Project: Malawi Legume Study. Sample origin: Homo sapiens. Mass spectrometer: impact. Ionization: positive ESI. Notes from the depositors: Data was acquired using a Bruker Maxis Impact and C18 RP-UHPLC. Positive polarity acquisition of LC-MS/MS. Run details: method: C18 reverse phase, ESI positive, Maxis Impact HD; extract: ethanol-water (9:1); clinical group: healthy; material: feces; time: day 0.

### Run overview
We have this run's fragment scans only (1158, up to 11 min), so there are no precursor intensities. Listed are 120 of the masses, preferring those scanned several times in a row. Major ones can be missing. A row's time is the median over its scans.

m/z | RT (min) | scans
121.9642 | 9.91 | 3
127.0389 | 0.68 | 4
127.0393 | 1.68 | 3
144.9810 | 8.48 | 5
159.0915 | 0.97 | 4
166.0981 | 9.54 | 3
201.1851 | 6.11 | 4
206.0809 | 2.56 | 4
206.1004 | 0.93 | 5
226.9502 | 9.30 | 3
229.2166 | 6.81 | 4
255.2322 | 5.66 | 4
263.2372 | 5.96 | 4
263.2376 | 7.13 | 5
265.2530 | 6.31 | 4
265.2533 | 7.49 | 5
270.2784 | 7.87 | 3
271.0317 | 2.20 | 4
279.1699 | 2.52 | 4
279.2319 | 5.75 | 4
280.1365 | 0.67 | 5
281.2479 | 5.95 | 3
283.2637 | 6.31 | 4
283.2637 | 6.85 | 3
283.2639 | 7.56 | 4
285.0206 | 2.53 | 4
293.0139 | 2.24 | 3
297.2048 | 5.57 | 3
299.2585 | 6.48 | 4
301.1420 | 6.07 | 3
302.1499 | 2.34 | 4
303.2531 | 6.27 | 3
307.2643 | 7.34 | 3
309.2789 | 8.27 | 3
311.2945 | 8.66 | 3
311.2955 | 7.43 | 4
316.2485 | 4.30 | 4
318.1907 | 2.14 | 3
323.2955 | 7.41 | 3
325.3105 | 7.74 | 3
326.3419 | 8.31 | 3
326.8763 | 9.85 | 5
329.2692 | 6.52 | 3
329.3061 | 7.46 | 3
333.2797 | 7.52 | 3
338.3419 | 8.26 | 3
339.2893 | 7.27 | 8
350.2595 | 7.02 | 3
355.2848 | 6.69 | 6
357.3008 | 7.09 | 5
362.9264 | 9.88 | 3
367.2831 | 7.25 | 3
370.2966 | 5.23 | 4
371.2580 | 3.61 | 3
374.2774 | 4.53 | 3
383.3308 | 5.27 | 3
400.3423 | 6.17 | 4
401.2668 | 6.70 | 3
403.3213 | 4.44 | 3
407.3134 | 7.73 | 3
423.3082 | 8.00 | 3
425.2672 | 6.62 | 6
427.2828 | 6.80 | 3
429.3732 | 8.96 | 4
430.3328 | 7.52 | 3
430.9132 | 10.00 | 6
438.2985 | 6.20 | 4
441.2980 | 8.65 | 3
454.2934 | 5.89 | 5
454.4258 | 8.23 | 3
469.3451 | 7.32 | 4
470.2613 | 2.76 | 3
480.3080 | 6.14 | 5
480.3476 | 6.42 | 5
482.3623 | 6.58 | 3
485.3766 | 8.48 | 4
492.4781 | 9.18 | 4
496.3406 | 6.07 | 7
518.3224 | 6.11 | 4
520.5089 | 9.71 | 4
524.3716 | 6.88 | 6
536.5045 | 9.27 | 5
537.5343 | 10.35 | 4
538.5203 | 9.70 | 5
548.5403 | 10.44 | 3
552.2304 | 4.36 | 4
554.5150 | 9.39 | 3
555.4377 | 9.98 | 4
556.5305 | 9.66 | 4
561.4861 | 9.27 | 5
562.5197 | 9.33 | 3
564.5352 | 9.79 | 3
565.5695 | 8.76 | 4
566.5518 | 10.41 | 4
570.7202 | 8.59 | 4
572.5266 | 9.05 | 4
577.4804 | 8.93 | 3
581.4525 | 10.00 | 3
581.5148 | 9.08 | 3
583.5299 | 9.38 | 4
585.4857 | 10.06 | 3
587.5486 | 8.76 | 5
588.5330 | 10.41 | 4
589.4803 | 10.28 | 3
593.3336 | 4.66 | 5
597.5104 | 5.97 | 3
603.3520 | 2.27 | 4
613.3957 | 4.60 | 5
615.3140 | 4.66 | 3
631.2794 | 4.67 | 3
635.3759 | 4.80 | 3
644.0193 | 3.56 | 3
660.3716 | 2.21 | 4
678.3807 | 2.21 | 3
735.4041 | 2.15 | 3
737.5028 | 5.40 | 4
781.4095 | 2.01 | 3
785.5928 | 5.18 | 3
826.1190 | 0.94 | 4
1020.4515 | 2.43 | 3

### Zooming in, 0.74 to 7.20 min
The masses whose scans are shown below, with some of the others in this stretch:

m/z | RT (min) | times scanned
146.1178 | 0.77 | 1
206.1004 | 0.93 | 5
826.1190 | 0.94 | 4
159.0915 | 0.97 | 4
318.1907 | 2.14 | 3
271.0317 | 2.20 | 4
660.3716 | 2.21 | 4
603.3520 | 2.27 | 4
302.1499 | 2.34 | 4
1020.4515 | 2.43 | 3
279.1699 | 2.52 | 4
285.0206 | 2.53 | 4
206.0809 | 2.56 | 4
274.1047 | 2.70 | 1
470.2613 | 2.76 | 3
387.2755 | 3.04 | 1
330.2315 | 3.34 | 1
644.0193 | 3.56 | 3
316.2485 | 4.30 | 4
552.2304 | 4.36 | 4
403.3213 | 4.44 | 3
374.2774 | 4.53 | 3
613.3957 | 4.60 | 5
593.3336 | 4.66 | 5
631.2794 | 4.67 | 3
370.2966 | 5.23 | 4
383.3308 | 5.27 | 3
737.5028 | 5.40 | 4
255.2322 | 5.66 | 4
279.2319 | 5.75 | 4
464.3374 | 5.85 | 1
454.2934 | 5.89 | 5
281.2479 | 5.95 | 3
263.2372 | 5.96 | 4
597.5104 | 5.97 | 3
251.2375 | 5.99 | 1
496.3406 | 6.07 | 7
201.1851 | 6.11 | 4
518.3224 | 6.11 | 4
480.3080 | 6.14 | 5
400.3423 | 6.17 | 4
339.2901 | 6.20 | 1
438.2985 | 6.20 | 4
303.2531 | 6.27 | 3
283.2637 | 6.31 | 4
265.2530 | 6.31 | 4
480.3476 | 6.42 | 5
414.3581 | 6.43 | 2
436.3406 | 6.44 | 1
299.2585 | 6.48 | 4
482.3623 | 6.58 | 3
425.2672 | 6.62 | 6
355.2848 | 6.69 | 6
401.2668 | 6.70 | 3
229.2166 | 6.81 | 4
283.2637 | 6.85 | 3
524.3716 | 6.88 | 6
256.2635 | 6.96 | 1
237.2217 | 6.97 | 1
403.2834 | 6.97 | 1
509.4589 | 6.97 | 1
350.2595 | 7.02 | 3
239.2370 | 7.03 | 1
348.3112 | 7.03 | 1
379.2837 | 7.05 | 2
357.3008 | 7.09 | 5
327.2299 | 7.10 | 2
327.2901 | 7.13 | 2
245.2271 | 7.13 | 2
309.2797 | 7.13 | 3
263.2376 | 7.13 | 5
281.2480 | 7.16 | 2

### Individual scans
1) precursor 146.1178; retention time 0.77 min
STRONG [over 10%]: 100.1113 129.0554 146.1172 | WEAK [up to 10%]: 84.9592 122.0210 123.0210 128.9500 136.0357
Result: The ion is C7H16NO2+. This scan alone may not settle the call. Estimated probability 0.98.
Peak formulas, by exact mass:
  146.1172 C7H16NO2+ precursor
  100.1113 C6H14N+ loss of CH2O2

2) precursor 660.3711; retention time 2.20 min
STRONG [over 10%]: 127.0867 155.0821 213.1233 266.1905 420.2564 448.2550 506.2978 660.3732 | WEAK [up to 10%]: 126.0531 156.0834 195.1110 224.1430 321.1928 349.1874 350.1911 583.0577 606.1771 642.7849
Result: C32H50N7O8+; most likely C32H49N7O8 as [M+H]+. No structure assigned. This scan alone may not settle the call. Estimated probability 0.89.
Ranked candidates for C32H49N7O8 [M+H]+:
  CC(C)C(NC(=O)C1CCCN1C(=O)C1CCCN1C(=O)C1CCCN1C(=O)CN)C(=O)N1CCCC1C(=O)N1CCCC1C(=O)O (in silico), p=0.12
  other, p=0.88
Peak formulas, by exact mass:
  660.3732 C32H50N7O8+ precursor
  448.2550 C22H34N5O5+
  349.1874 C17H25N4O4+
  266.1905 C19H24N+
  224.1430 C16H18N+
  213.1233 C10H17N2O3+
  195.1110 C8H13N5O+•
  155.0821 C7H11N2O2+
  127.0867 C6H11N2O+
  126.0531 C4H6N4O+•

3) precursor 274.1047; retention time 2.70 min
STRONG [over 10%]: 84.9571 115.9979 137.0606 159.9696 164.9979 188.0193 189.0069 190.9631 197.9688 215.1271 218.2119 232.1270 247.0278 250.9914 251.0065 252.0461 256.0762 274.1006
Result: The ion is C13H17NNaO4+. Another ion of the same compound would help confirm this.

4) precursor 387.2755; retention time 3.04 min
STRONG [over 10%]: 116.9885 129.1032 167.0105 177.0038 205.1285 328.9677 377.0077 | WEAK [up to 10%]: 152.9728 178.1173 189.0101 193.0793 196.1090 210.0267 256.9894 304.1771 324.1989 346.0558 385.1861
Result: Ion formula probably C20H36N4NaO2+. This scan alone may not settle the call. Much of the strong signal is not assigned to this ion.

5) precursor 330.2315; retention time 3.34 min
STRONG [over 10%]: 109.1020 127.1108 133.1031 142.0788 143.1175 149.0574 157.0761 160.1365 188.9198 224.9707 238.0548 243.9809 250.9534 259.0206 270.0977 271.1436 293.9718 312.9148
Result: No formula scored well. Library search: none.

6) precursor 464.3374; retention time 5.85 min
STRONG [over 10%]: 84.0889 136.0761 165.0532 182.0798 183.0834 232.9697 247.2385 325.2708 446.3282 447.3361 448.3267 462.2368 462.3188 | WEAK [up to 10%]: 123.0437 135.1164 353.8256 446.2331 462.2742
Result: C27H46NO5+; most likely C27H45NO5 as [M+H]+. No structure assigned.

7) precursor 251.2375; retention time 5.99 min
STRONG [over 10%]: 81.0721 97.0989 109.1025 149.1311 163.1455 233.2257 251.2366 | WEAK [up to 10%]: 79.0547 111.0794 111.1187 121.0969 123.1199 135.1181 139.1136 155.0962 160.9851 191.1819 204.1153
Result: The ion is C17H31O+.

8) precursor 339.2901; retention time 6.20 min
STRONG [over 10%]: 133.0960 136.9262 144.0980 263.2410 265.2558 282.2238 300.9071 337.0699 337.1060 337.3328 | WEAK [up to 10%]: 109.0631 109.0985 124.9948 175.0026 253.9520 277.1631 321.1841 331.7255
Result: Ion formula probably C21H39O3+. This scan alone may not settle the call. Much of the strong signal is not assigned to this ion.

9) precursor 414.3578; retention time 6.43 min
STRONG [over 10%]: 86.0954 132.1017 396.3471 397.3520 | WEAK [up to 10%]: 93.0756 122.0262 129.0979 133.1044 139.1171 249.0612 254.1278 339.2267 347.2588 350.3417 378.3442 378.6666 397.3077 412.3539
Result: The ion is C24H48NO4+. This scan alone may not settle the call. Estimated probability 0.96.
Peak formulas, by exact mass:
  396.3471 C24H46NO3+ loss of H2O
  350.3417 C23H44NO+ loss of CH2O2 + H2O
  132.1017 C6H14NO2+
  86.0954 C5H12N+

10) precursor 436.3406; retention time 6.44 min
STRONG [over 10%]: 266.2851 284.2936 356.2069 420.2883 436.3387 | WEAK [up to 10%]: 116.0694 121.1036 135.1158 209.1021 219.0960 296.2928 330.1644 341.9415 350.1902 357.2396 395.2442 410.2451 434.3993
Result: Ion formula probably C26H46NO4+. This scan alone may not settle the call.

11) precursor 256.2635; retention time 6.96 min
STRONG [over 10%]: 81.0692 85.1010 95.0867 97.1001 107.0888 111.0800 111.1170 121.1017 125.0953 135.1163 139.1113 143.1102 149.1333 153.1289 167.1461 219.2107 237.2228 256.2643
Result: Ion formula probably C16H34NO+. This scan alone may not settle the call.

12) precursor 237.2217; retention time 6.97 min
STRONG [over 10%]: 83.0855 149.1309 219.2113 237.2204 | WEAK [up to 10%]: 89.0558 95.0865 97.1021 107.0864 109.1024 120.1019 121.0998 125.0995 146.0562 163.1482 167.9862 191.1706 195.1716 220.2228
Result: The ion is C16H29O+.

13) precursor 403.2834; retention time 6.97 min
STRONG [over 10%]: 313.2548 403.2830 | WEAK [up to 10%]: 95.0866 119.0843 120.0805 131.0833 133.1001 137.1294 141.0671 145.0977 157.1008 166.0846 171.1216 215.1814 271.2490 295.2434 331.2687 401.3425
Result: Fragments with one fitting formula: 157.1008 C12H13+, 133.1001 C10H13+, 120.0805 C8H10N+. No formula scored well. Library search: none.

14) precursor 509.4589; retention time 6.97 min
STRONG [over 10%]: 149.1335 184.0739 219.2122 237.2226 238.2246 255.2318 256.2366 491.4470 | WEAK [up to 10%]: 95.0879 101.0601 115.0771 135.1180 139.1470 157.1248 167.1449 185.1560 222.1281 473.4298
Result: The ion is C32H61O4+. This scan alone may not settle the call.

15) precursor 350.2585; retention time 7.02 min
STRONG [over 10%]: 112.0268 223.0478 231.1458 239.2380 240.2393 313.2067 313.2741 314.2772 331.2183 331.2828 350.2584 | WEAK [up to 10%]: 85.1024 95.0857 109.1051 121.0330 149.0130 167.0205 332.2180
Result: Fragments with one fitting formula: 95.0857 C7H11+. No formula scored well. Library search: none.

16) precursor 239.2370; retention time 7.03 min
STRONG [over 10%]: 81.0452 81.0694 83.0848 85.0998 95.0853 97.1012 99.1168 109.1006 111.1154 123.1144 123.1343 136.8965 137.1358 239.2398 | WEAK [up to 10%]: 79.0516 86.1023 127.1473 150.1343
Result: C16H31O+; most likely C16H32O2 as [M+H-H2O]+. No structure assigned. Estimated probability 0.85. Likely class: Fatty Acyls. This scan alone may not settle the call.
Ranked candidates for C16H32O2 [M+H-H2O]+:
  Palmitic acid, CCCCCCCCCCCCCCCC(=O)O, p=0.42
  2,3-dimethyltetradecanoic acid, CCCCCCCCCCCC(C)C(C)C(=O)O, p=0.03
  other, p=0.55
Peak formulas, by exact mass:
  127.1473 C9H19+ loss of C7H12O
  109.1006 C8H13+ loss of C8H18O
  99.1168 C7H15+ loss of C9H16O
  97.1012 C7H13+ loss of C9H18O
  95.0853 C7H11+ loss of C9H20O
  83.0848 C6H11+ loss of C10H20O
  81.0694 C6H9+ loss of C10H22O

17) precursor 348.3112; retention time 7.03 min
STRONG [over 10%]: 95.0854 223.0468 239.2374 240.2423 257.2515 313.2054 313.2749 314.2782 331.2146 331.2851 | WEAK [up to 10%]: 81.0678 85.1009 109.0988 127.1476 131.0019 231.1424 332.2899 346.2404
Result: The ion is C19H42NO4+. This scan alone may not settle the call.

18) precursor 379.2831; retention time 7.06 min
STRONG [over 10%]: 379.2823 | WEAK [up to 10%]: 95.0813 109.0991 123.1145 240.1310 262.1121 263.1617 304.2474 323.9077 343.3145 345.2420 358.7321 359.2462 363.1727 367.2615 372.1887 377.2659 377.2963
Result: Ion formula probably C23H39O4+. This scan alone may not settle the call.

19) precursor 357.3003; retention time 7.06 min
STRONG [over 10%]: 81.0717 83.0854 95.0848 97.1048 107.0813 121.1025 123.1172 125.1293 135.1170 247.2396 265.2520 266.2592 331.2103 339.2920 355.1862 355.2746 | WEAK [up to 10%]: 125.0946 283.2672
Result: The ion is C21H41O4+. This scan alone may not settle the call.

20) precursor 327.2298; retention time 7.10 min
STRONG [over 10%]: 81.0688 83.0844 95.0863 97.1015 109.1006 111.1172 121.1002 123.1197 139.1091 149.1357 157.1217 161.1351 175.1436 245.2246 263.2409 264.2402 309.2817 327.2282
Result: Ion formula probably C20H32NaO2+. This scan alone may not settle the call.

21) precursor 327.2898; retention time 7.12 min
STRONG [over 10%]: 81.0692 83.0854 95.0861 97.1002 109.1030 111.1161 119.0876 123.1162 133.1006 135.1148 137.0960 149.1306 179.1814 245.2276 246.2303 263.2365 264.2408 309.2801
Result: C20H39O3+; most likely C20H38O3 as [M+H]+. No structure assigned. Estimated probability 0.76.
Peak formulas, by exact mass:
  263.2365 C18H31O+
  137.0960 C9H13O+
  133.1006 C10H13+
  123.1162 C9H15+
  111.1161 C8H15+
  97.1002 C7H13+
  95.0861 C7H11+
  83.0854 C6H11+
  81.0692 C6H9+

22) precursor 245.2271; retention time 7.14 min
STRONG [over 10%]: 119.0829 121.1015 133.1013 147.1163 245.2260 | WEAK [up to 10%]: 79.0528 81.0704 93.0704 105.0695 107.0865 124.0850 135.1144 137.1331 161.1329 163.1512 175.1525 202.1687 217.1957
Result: Ion formula probably C18H29+. Estimated probability 0.86.
Peak formulas, by exact mass:
  245.2260 C18H29+ precursor
  217.1957 C16H25+ loss of C2H4
  161.1329 C12H17+ loss of C6H12
  147.1163 C11H15+ loss of C7H14
  137.1331 C10H17+ loss of C8H12
  133.1013 C10H13+ loss of C8H16
  121.1015 C9H13+ loss of C9H16
  105.0695 C8H9+ loss of C10H20
  93.0704 C7H9+ loss of C11H20
  81.0704 C6H9+ loss of C12H20

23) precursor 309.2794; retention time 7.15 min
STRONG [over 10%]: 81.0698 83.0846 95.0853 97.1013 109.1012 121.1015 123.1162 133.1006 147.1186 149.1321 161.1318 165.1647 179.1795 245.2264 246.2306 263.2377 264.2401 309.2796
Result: Comes out with scan 21, and together they fit one molecule, C20H38O3, as [M+H]+ there and [M+H-H2O]+ here. Without that clue: Tentatively the lipid FA 18:2 ethyl ester (C20H36O2, [M+H]+). Estimated probability 0.51.
Peak formulas, by exact mass:
  309.2796 C20H37O2+ precursor
  263.2377 C18H31O+ loss of C2H6O
  245.2264 C18H29+
  179.1795 C13H23+ loss of C7H14O2
  161.1318 C12H17+
  149.1321 C11H17+ loss of C9H20O2
  133.1006 C10H13+
  123.1162 C9H15+ loss of C11H22O2
  121.1015 C9H13+ loss of C11H24O2
  109.1012 C8H13+
  97.1013 C7H13+
  95.0853 C7H11+
  83.0846 C6H11+
  81.0698 C6H9+

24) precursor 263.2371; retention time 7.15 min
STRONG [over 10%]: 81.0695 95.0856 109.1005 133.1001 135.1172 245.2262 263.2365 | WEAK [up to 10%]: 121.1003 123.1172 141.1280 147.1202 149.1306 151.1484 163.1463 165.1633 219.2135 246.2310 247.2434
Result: The ion is C18H31O+. Estimated probability 1.00. Likely class: Fatty Acyls.
Peak formulas, by exact mass:
  263.2365 C18H31O+ precursor
  245.2262 C18H29+ loss of H2O
  165.1633 C12H21+ loss of C6H10O
  151.1484 C11H19+ loss of C7H12O
  141.1280 C9H17O+ loss of C9H14
  135.1172 C10H15+ loss of C8H16O
  133.1001 C10H13+ loss of C8H18O
  123.1172 C9H15+ loss of C9H16O
  121.1003 C9H13+ loss of C9H18O
  109.1005 C8H13+ loss of C10H18O
  95.0856 C7H11+ loss of C11H20O
  81.0695 C6H9+ loss of C12H22O

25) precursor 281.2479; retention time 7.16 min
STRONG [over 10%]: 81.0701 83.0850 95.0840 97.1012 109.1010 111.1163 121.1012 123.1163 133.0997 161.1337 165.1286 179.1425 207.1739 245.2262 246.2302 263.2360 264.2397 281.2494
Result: C18H33O2+; most likely C18H32O2 as [M+H]+. No structure assigned. Estimated probability 0.83. Likely class: Fatty Acyls.
Peak formulas, by exact mass:
  281.2494 C18H33O2+ precursor
  263.2360 C18H31O+ loss of H2O
  245.2262 C18H29+ loss of 2 H2O
  207.1739 C14H23O+ loss of C4H10O
  179.1425 C12H19O+ loss of C6H14O
  123.1163 C9H15+ loss of C9H18O2
  121.1012 C9H13+ loss of C9H20O2
  111.1163 C8H15+ loss of C10H18O2
  109.1010 C8H13+ loss of C10H20O2
  97.1012 C7H13+ loss of C11H20O2
  83.0850 C6H11+ loss of C12H22O2
  81.0701 C6H9+

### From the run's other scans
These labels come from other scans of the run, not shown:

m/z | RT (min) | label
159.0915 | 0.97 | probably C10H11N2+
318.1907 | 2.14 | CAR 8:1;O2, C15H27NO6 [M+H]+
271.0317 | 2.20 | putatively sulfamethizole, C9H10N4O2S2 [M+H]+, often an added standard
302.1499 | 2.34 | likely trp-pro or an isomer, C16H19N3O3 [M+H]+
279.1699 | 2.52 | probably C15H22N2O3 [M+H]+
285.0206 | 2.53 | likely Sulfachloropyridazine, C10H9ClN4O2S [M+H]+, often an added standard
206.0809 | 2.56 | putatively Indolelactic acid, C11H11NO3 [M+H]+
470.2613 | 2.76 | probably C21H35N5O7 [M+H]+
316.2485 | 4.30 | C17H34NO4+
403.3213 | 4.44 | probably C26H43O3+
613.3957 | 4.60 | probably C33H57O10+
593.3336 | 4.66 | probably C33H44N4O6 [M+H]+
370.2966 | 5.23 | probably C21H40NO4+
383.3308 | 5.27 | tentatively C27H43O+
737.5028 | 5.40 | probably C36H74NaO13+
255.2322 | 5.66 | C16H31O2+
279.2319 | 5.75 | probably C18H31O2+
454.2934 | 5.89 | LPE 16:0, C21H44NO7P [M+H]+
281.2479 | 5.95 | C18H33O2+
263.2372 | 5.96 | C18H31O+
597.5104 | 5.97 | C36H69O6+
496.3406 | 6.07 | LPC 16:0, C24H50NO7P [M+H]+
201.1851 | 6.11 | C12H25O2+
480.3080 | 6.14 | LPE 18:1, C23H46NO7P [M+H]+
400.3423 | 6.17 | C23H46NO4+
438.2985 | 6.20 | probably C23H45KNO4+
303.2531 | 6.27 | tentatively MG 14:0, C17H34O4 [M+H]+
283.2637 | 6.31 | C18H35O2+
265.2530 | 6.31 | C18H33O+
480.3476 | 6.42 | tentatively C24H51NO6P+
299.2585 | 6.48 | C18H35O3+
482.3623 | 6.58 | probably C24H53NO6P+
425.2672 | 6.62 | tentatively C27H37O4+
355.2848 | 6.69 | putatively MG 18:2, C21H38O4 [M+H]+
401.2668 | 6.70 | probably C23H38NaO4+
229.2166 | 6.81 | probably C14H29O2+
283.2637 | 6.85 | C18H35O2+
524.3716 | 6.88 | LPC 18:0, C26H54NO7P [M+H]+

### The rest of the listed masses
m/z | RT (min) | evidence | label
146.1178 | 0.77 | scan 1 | probably C7H16NO2+
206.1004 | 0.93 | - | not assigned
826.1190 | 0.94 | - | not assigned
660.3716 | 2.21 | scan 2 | probably C32H49N7O8 [M+H]+
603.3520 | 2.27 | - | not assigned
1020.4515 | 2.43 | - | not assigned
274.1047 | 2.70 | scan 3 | probably C13H17NNaO4+
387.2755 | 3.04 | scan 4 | tentatively C20H36N4NaO2+ (the spectrum may be mixed)
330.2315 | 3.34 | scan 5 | not assigned
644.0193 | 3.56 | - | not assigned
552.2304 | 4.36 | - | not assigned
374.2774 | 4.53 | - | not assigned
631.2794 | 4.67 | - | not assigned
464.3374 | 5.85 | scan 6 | probably C27H45NO5 [M+H]+
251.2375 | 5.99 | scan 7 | probably C17H31O+
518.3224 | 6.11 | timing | probably [M+Na]+ of the molecule that gives 496.3406 (LPC 16:0)
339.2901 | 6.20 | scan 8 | tentatively C21H39O3+ (the spectrum may be mixed)
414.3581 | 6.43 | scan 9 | probably C24H48NO4+
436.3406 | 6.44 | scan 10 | tentatively C26H46NO4+
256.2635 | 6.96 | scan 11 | tentatively C16H34NO+
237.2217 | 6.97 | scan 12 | probably C16H29O+
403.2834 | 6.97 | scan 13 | not assigned
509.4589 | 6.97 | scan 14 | probably C32H61O4+
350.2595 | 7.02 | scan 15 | not assigned
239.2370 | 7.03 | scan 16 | probably C16H32O2 [M+H-H2O]+
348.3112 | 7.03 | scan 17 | probably C19H42NO4+
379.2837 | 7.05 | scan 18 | tentatively C23H39O4+
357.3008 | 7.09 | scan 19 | probably C21H41O4+
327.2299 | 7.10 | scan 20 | tentatively C20H32NaO2+
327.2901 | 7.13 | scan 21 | probably C20H38O3 [M+H]+
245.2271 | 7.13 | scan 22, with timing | probably [M+H-2H2O]+ of the molecule that gives 281.2480 (C18H32O2)
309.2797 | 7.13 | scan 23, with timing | tentatively FA 18:2 ethyl ester, C20H36O2 [M+H]+, though it may just be [M+H-H2O]+ of the molecule that gives 327.2901 (C20H38O3)
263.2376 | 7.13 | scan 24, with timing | probably [M+H-H2O]+ of the molecule that gives 281.2480 (C18H32O2)
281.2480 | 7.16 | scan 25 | probably C18H32O2 [M+H]+

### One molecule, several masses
- At 6.07 min, 2 masses probably come from one molecule, LPC 16:0 (C24H50NO7P): 496.3406 [M+H]+ and 518.3224 [M+Na]+.
- At 7.16 min, 3 masses probably come from one molecule, C18H32O2: 281.2480 [M+H]+, 263.2376 [M+H-H2O]+ and 245.2271 [M+H-2H2O]+.